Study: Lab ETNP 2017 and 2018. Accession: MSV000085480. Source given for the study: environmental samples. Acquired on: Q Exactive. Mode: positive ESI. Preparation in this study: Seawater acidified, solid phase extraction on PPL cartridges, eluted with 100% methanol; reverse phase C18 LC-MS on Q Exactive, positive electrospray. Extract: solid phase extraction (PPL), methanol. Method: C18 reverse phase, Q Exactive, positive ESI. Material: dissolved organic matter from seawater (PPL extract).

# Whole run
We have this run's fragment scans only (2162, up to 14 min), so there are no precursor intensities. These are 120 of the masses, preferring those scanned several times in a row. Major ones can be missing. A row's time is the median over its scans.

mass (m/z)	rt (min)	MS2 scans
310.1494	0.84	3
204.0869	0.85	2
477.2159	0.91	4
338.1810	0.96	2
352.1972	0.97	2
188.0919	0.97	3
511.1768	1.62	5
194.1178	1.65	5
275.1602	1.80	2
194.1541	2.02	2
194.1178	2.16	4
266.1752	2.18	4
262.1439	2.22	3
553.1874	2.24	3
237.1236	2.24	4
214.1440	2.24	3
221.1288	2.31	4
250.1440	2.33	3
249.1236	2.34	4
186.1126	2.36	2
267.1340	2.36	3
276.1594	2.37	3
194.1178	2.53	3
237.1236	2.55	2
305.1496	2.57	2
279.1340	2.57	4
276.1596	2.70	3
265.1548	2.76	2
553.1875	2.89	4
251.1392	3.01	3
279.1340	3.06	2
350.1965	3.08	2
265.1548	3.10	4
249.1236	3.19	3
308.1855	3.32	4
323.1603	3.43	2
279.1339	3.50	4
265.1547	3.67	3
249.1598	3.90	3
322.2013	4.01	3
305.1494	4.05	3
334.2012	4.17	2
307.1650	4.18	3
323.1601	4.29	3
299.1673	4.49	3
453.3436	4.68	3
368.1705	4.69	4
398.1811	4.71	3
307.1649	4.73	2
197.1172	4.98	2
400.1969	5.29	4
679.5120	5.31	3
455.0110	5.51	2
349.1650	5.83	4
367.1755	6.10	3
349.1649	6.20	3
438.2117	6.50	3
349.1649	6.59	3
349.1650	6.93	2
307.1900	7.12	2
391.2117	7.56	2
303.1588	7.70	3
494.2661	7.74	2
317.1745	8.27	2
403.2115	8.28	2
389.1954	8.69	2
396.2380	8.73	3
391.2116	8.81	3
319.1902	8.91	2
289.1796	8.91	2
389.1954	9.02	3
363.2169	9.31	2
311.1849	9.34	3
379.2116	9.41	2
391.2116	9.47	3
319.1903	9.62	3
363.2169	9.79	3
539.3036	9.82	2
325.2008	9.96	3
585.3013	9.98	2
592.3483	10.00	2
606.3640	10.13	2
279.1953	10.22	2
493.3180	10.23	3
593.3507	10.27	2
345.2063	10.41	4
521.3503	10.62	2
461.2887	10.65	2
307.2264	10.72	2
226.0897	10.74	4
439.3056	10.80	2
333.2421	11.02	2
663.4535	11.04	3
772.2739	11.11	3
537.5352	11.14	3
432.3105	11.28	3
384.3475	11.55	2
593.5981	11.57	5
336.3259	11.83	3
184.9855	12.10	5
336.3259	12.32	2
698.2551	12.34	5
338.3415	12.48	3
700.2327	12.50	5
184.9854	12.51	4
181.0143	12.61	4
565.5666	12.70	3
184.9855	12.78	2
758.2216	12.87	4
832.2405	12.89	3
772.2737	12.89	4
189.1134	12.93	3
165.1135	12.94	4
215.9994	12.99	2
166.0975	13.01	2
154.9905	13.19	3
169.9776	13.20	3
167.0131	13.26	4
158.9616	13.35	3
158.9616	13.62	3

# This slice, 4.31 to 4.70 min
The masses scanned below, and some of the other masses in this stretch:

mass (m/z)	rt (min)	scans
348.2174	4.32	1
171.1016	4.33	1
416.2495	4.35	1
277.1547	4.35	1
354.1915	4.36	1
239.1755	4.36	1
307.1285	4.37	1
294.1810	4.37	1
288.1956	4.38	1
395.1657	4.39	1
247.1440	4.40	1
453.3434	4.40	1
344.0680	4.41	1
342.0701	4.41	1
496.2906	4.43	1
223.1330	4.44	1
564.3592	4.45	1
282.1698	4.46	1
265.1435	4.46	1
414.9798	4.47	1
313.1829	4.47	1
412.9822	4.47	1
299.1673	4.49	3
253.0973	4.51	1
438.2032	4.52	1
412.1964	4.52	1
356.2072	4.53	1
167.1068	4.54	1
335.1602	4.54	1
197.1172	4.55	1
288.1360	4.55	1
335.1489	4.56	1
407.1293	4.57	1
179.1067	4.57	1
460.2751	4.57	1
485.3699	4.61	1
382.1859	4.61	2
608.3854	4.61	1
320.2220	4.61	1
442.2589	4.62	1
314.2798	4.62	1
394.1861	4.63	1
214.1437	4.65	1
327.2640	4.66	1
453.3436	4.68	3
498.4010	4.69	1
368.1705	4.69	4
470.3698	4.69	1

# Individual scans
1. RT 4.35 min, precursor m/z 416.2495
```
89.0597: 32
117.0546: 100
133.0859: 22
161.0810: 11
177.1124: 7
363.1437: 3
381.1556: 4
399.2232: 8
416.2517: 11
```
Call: Tentatively COC(=O)COCCOCCOCCOCCOCCOCCOCCO or a related isomer (C17H34O10, [M+NH4]+). Confidence 0.52. Likely class: Carboxylic acids and derivatives.
Peaks:
  89.0597 C4H9O2+
  117.0546 C5H9O3+
  161.0810 C7H13O4+
  177.1124 C8H17O4+
  399.2232 C17H35O10+ (loss of NH3)
  416.2517 C17H38NO10+ (precursor)
Chance of each structure for C17H34O10 [M+NH4]+:
  COC(=O)COCCOCCOCCOCCOCCOCCOCCO: 0.38
  not listed: 0.62

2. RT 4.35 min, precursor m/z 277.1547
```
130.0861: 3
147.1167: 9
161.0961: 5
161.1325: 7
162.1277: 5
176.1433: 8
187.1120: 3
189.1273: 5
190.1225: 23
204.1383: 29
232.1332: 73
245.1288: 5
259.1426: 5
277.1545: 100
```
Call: Ion formula C15H21N2O3+; adduct and structure open. Confidence 1.00.
Peaks:
  130.0861 C6H12NO2+
  147.1167 C11H15+
  161.0961 C11H13O+
  161.1325 C12H17+
  162.1277 C11H16N+
  176.1433 C12H18N+
  187.1120 C13H15O+ (loss of C2H6N2O2)
  189.1273 C13H17O+ (loss of C2H4N2O2)
  190.1225 C12H16NO+ (loss of C3H5NO2)
  204.1383 C13H18NO+ (loss of C2H3NO2)
  232.1332 C14H18NO2+ (loss of CH3NO)
  245.1288 C14H17N2O2+ (loss of CH4O)
  277.1545 C15H21N2O3+ (precursor)

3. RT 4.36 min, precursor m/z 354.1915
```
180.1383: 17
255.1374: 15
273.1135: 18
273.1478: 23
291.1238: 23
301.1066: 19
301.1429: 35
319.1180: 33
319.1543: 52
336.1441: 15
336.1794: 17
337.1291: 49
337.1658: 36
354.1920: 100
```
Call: Tentative composition C18H28NO6+. This ion alone may not settle the call. Confidence 0.63.
Peaks:
  180.1383 C11H18NO+
  255.1374 C17H19O2+
  273.1135 C16H17O4+
  273.1478 C17H21O3+
  291.1238 C16H19O5+
  301.1429 C18H21O4+ (loss of 2 H2O + NH3)
  319.1543 C18H23O5+ (loss of H2O + NH3)
  336.1794 C18H26NO5+ (loss of H2O)
  337.1658 C18H25O6+ (loss of NH3)
  354.1920 C18H28NO6+ (precursor)

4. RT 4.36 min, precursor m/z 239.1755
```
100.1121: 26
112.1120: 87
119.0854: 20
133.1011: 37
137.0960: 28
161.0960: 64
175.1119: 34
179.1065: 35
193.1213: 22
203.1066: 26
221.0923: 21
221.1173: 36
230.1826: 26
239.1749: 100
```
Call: C13H23N2O2+; most likely C13H22N2O2 as [M+H]+. No structure assigned. This scan alone may not settle the call. Confidence 0.78.
Peaks:
  100.1121 C6H14N+
  112.1120 C7H14N+
  119.0854 C9H11+
  137.0960 C9H13O+
  161.0960 C11H13O+
  175.1119 C12H15O+
  179.1065 C11H15O2+ (loss of C2H8N2)
  193.1213 C12H17O2+ (loss of CH6N2)
  239.1749 C13H23N2O2+ (precursor)

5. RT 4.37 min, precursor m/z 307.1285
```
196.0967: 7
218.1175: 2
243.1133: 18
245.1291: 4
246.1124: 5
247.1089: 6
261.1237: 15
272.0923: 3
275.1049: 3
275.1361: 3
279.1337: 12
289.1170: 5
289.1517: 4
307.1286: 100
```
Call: Tentative composition C15H19N2O5+. This scan alone may not settle the call. Confidence 0.71.
Peaks:
  196.0967 C10H14NO3+
  218.1175 C13H16NO2+ (loss of C2H3NO3)
  243.1133 C14H15N2O2+ (loss of CH2O2 + H2O)
  245.1291 C14H17N2O2+ (loss of CH2O3)
  246.1124 C14H16NO3+ (loss of CH3NO2)
  261.1237 C14H17N2O3+ (loss of CH2O2)
  272.0923 C15H14NO4+ (loss of H2O + NH3)
  279.1337 C14H19N2O4+ (loss of CO)
  289.1170 C15H17N2O4+ (loss of H2O)
  307.1286 C15H19N2O5+ (precursor)

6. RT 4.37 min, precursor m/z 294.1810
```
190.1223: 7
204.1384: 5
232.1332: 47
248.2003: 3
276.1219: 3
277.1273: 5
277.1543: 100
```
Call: Ion formula C15H24N3O3+; adduct and structure open. Confidence 0.99.
Peaks:
  190.1223 C12H16NO+
  204.1384 C13H18NO+ (loss of C2H6N2O2)
  232.1332 C14H18NO2+ (loss of CH6N2O)
  277.1543 C15H21N2O3+ (loss of NH3)

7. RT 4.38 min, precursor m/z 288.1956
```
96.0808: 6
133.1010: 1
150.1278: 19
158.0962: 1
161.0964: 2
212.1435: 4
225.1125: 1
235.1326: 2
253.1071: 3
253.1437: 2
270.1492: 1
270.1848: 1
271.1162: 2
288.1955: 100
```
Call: Ion formula C18H26NO2+; adduct and structure open. Confidence 0.98.
Peaks:
  96.0808 C6H10N+
  150.1278 C10H16N+
  158.0962 C11H12N+
  161.0964 C11H13O+
  212.1435 C15H18N+ (loss of C3H8O2)
  270.1848 C18H24NO+ (loss of H2O)
  288.1955 C18H26NO2+ (precursor)

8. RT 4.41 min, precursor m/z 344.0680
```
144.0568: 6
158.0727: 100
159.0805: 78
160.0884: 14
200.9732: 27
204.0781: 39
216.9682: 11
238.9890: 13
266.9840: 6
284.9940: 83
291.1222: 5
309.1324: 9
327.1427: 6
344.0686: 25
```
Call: Probably not a sample metabolite as such: calcium adduct ion, CaC9H22NO8S+. Confidence 0.66.

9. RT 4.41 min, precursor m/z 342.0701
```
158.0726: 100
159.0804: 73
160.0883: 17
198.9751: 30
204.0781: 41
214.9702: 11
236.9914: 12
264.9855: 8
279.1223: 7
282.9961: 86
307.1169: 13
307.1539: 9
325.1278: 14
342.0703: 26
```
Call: Tentative composition C15H21BrNO3+. Confidence 0.65.
Peaks:
  158.0726 C11H10O+•
  159.0804 C11H11O+
  160.0883 C11H12O+•
  198.9751 C8H8BrO+
  204.0781 C12H12O3+•
  214.9702 C8H8BrO2+
  236.9914 C11H10BrO+
  264.9855 C12H10BrO2+
  282.9961 C12H12BrO3+ (loss of C3H9N)
  342.0703 C15H21BrNO3+ (precursor)

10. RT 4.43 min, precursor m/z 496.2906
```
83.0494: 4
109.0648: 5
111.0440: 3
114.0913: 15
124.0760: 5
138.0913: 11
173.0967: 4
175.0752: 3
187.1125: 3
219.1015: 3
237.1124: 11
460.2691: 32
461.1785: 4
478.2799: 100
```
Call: Ion formula C26H42NO8+; adduct and structure open. Confidence 1.00.
Peaks:
  109.0648 C7H9O+
  114.0913 C6H12NO+
  124.0760 C7H10NO+
  138.0913 C8H12NO+
  173.0967 C12H13O+
  237.1124 C13H17O4+
  460.2691 C26H38NO6+ (loss of 2 H2O)
  478.2799 C26H40NO7+ (loss of H2O)

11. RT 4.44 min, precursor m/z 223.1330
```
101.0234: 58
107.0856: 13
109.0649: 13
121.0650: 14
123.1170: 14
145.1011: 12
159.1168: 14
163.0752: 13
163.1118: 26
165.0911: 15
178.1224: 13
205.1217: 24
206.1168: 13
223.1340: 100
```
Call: Ion formula C13H19O3+; adduct and structure open. Confidence 1.00.
Peaks:
  101.0234 C4H5O3+
  107.0856 C8H11+
  109.0649 C7H9O+
  121.0650 C8H9O+
  123.1170 C9H15+
  159.1168 C12H15+ (loss of CH2O2 + H2O)
  163.0752 C10H11O2+ (loss of C3H8O)
  163.1118 C11H15O+ (loss of C2H4O2)
  165.0911 C10H13O2+ (loss of C3H6O)
  205.1217 C13H17O2+ (loss of H2O)
  223.1340 C13H19O3+ (precursor)

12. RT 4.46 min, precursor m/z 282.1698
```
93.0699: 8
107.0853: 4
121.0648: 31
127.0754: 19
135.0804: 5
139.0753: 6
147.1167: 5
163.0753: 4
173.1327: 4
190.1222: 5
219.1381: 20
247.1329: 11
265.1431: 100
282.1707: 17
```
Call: Ion formula C15H24NO4+; adduct and structure open. Confidence 1.00.
Peaks:
  93.0699 C7H9+
  107.0853 C8H11+
  121.0648 C8H9O+
  127.0754 C7H11O2+
  139.0753 C8H11O2+
  147.1167 C11H15+
  163.0753 C10H11O2+
  190.1222 C12H16NO+ (loss of C3H8O3)
  219.1381 C14H19O2+ (loss of CH5NO2)
  247.1329 C15H19O3+ (loss of H2O + NH3)
  265.1431 C15H21O4+ (loss of NH3)
  282.1707 C15H24NO4+ (precursor)

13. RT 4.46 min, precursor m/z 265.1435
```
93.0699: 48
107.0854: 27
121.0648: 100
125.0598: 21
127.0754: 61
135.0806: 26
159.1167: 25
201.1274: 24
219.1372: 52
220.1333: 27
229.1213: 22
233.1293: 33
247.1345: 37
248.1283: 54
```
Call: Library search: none. No formula scored well. Precursor loses 2 H2O to 229.1213, CH2O2 to 219.1372, CH2O2 + H2O to 201.1274. Fragments with one fitting formula: 159.1167 C12H15+, 127.0754 C7H11O2+, 125.0598 C7H9O2+, 121.0648 C8H9O+, 107.0854 C8H11+, 93.0699 C7H9+.

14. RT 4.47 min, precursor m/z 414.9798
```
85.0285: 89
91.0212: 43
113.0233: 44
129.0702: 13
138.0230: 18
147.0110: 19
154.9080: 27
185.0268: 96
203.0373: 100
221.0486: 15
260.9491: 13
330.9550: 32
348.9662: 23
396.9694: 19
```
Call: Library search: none. Formula candidates: C16H9FKN2O6S+, score 0.14; C15H13O8P2S+, score 0.11. Precursor loses H2O to 396.9694. Fragments with one fitting formula: 129.0702 C10H9+, 113.0233 C5H5O3+, 85.0285 C4H5O2+.

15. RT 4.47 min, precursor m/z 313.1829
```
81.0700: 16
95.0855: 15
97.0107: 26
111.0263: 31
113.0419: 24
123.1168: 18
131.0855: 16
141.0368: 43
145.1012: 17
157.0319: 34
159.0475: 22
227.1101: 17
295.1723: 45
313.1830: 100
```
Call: Tentative composition C17H29O3S+. Confidence 0.85.
Peaks:
  81.0700 C6H9+
  95.0855 C7H11+
  97.0107 C5H5S+
  111.0263 C6H7S+
  113.0419 C6H9S+
  123.1168 C9H15+
  131.0855 C10H11+
  141.0368 C7H9OS+
  157.0319 C7H9O2S+
  159.0475 C7H11O2S+
  227.1101 C12H19O2S+ (loss of C5H10O)
  295.1723 C17H27O2S+ (loss of H2O)
  313.1830 C17H29O3S+ (precursor)

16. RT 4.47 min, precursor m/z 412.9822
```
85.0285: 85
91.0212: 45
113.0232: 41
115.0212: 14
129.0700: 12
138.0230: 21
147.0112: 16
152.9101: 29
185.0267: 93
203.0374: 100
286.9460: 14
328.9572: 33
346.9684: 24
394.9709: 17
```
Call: Likely metal adduct ion. Confidence 0.55.

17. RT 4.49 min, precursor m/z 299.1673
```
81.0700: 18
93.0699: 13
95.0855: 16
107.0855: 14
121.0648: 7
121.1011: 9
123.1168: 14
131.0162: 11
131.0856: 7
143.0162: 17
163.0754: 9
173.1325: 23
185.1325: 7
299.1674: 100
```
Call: Tentative composition C16H27O3S+. Confidence 0.75.
Peaks:
  81.0700 C6H9+
  93.0699 C7H9+
  95.0855 C7H11+
  107.0855 C8H11+
  121.0648 C8H9O+
  123.1168 C9H15+
  131.0162 C5H7O2S+
  131.0856 C10H11+
  143.0162 C6H7O2S+
  163.0754 C10H11O2+
  173.1325 C13H17+
  185.1325 C14H17+
  299.1674 C16H27O3S+ (precursor)

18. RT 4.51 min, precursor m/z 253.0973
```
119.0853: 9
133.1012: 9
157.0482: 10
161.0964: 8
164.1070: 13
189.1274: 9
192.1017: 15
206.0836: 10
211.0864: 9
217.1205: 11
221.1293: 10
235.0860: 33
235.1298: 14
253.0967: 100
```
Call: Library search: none. No formula scored well. Precursor loses H2O to 235.0860, HCl to 217.1205, C2H2O to 211.0864. Fragments with one fitting formula: 119.0853 C9H11+.

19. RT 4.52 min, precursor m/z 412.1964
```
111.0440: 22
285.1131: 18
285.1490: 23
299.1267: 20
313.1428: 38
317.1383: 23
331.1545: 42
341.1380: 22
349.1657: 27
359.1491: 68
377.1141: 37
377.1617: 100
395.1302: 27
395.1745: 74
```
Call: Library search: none. No formula scored well. Fragments with one fitting formula: 111.0440 C6H7O2+.

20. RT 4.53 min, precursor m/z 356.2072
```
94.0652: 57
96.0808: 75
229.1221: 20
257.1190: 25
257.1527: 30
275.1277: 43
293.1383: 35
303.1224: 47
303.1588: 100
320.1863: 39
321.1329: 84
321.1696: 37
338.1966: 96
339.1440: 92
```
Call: Ion formula C18H30NO6+; adduct and structure open. Confidence 0.99.
Peaks:
  94.0652 C6H8N+
  96.0808 C6H10N+
  229.1221 C15H17O2+
  257.1527 C17H21O2+
  275.1277 C16H19O4+
  293.1383 C16H21O5+
  303.1588 C18H23O4+ (loss of 2 H2O + NH3)
  320.1863 C18H26NO4+ (loss of 2 H2O)
  321.1696 C18H25O5+ (loss of H2O + NH3)
  338.1966 C18H28NO5+ (loss of H2O)

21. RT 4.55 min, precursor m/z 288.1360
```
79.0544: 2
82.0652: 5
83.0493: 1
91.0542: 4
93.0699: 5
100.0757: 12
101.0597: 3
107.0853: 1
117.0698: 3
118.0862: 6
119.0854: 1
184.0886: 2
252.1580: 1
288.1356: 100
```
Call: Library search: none. No formula scored well. Fragments with one fitting formula: 119.0854 C9H11+, 118.0862 C5H12NO2+, 117.0698 C9H9+, 107.0853 C8H11+, 101.0597 C5H9O2+, 100.0757 C5H10NO+, 93.0699 C7H9+, 91.0542 C7H7+, 83.0493 C5H7O+, 82.0652 C5H8N+, 79.0544 C6H7+. Possible markers: 91.0542 (benzyl or tropylium).

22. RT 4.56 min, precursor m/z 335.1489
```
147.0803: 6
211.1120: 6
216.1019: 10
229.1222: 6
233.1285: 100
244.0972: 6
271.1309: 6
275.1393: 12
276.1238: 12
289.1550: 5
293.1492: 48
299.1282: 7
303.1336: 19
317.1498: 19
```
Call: Probably not a sample metabolite as such: calcium adduct ion, CaC12H27N2O6+. Confidence 0.61.

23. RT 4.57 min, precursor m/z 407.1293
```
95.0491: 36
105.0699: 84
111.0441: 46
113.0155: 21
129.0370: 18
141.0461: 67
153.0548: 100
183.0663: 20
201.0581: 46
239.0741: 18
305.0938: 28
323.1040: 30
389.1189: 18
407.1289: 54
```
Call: Probably not a sample metabolite as such: calcium adduct ion, CaC15H29NO7S+. Confidence 0.52.

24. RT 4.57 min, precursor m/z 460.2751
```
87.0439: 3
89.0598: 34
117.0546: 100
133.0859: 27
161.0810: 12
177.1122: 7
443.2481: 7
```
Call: [M+NH4]+ of C19H38O11, probably COC(=O)COCCOCCOCCOCCOCCOCCOCCOCCO. Confidence 0.74. Likely class: Carboxylic acids and derivatives.
Peaks:
  89.0598 C4H9O2+ (piece *CCOCCO)
  117.0546 C5H9O3+
  161.0810 C7H13O4+
  177.1122 C8H17O4+ (piece *CCOCCOCCOCCO)
  443.2481 C19H39O11+ (loss of NH3)
Chance of each structure for C19H38O11 [M+NH4]+:
  COC(=O)COCCOCCOCCOCCOCCOCCOCCOCCO: 0.74
  O=C(O)CCOCCOCCOCCOCCOCCOCCOCCOCCO: 0.05
  not listed: 0.21

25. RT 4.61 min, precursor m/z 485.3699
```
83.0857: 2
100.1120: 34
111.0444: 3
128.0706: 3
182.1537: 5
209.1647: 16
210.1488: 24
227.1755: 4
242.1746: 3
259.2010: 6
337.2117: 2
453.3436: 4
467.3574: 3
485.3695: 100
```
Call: C25H49N4O5+; most likely C25H48N4O5 as [M+H]+. No structure assigned. Confidence 0.99. Likely class: Carboxylic acids and derivatives.
Peaks:
  83.0857 C6H11+
  100.1120 C6H14N+
  111.0444 C6H7O2+
  128.0706 C6H10NO2+
  182.1537 C11H20NO+
  209.1647 C12H21N2O+
  210.1488 C12H20NO2+
  227.1755 C12H23N2O2+
  242.1746 C13H24NO3+
  259.2010 C13H27N2O3+
  453.3436 C24H45N4O4+ (loss of CH4O)
  467.3574 C25H47N4O4+ (loss of H2O)
  485.3695 C25H49N4O5+ (precursor)

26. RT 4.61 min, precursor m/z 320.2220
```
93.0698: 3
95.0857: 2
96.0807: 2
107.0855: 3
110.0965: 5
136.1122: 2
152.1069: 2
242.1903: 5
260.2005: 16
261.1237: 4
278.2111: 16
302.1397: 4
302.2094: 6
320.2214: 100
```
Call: Ion formula C19H30NO3+; adduct and structure open. Confidence 1.00.
Peaks:
  93.0698 C7H9+
  95.0857 C7H11+
  96.0807 C6H10N+
  107.0855 C8H11+
  110.0965 C7H12N+
  136.1122 C9H14N+
  152.1069 C9H14NO+
  242.1903 C17H24N+ (loss of C2H6O3)
  260.2005 C17H26NO+ (loss of C2H4O2)
  278.2111 C17H28NO2+ (loss of C2H2O)
  320.2214 C19H30NO3+ (precursor)

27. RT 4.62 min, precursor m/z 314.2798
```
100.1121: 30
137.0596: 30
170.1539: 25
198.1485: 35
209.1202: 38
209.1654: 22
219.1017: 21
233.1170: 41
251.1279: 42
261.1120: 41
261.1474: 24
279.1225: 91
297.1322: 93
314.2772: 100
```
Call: Ion formula C17H36N3O2+; adduct and structure open. This scan alone may not settle the call.

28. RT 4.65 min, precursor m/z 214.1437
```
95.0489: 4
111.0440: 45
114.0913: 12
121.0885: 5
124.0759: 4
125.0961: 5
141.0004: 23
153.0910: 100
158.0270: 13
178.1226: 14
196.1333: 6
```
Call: Ion formula C11H20NO3+; adduct and structure open. Confidence 0.99.
Peaks:
  95.0489 C6H7O+
  111.0440 C6H7O2+
  114.0913 C6H12NO+
  125.0961 C8H13O+ (loss of C3H7NO2)
  153.0910 C9H13O2+ (loss of C2H7NO)
  178.1226 C11H16NO+ (loss of 2 H2O)
  196.1333 C11H18NO2+ (loss of H2O)

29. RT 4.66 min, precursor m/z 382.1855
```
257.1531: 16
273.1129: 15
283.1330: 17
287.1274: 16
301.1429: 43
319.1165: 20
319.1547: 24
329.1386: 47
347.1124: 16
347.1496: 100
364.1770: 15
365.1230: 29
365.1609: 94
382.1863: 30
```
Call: Ion formula C19H28NO7+; adduct and structure open. Confidence 1.00.
Peaks:
  257.1531 C17H21O2+
  273.1129 C16H17O4+
  283.1330 C18H19O3+
  287.1274 C17H19O4+
  301.1429 C18H21O4+
  319.1165 C17H19O6+
  319.1547 C18H23O5+ (loss of CH5NO2)
  329.1386 C19H21O5+ (loss of 2 H2O + NH3)
  347.1496 C19H23O6+ (loss of H2O + NH3)
  364.1770 C19H26NO6+ (loss of H2O)
  365.1609 C19H25O7+ (loss of NH3)
  382.1863 C19H28NO7+ (precursor)

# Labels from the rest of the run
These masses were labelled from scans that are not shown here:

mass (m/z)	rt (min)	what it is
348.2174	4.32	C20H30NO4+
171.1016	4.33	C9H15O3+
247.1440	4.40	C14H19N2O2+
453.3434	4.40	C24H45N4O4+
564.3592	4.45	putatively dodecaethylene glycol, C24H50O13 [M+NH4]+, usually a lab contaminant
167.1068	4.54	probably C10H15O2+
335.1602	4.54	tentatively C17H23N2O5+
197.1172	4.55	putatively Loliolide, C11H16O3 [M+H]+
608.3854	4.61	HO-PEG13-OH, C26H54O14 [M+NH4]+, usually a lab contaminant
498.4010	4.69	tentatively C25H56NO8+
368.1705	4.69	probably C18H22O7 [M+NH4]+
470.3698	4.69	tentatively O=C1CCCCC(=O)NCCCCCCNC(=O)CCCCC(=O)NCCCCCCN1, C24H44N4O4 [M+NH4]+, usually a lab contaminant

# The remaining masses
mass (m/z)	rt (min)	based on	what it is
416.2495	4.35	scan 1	tentatively COC(=O)COCCOCCOCCOCCOCCOCCOCCO or an isomer, C17H34O10 [M+NH4]+, usually a lab contaminant
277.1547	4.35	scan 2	C15H21N2O3+
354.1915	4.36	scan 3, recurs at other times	tentatively C18H28NO6+ (perhaps background, or a peak's tail)
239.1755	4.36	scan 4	probably C13H22N2O2 [M+H]+
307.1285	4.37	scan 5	tentatively C15H19N2O5+
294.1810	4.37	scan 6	C15H24N3O3+
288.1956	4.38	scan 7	C18H26NO2+
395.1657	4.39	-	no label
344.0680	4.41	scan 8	probably a calcium adduct ion
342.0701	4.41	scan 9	tentatively C15H21BrNO3+
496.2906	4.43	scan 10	C26H42NO8+
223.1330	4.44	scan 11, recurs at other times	C13H19O3+ (perhaps background, or a peak's tail)
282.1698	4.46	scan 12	C15H24NO4+
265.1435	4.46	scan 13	no label
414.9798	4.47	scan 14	no label
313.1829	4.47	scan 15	tentatively C17H29O3S+
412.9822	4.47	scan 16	probably a metal adduct ion
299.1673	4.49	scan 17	tentatively C16H27O3S+
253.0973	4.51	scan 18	no label
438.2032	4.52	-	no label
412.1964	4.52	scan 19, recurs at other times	no label (perhaps background, or a peak's tail)
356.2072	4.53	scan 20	C18H30NO6+
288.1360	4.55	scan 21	no label
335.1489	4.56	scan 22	probably a calcium adduct ion
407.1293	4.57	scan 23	probably a calcium adduct ion
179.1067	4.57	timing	probably [M+H-H2O]+ of the molecule that gives 197.1172 (putatively Loliolide)
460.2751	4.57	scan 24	likely COC(=O)COCCOCCOCCOCCOCCOCCOCCOCCO, C19H38O11 [M+NH4]+, usually a lab contaminant
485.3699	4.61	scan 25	probably C25H48N4O5 [M+H]+
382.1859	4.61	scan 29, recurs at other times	C19H28NO7+ (perhaps background, or a peak's tail)
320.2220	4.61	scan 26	C19H30NO3+
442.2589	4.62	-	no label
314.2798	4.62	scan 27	probably C17H36N3O2+
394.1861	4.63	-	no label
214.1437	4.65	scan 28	C11H20NO3+
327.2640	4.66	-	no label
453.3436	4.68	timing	probably [M+H]+ of the molecule that gives 470.3698 (tentatively O=C1CCCCC(=O)NCCCCCCNC(=O)CCCCC(=O)NCCCCCCN1), usually a lab contaminant

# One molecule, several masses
- At 4.55 min, 2 masses probably come from one molecule, putatively Loliolide (C11H16O3): 197.1172 [M+H]+ and 179.1067 [M+H-H2O]+.
- At 4.69 min, 2 masses probably come from one molecule, tentatively O=C1CCCCC(=O)NCCCCCCNC(=O)CCCCC(=O)NCCCCCCN1 (C24H44N4O4), usually a lab contaminant: 470.3698 [M+NH4]+ and 453.3436 [M+H]+.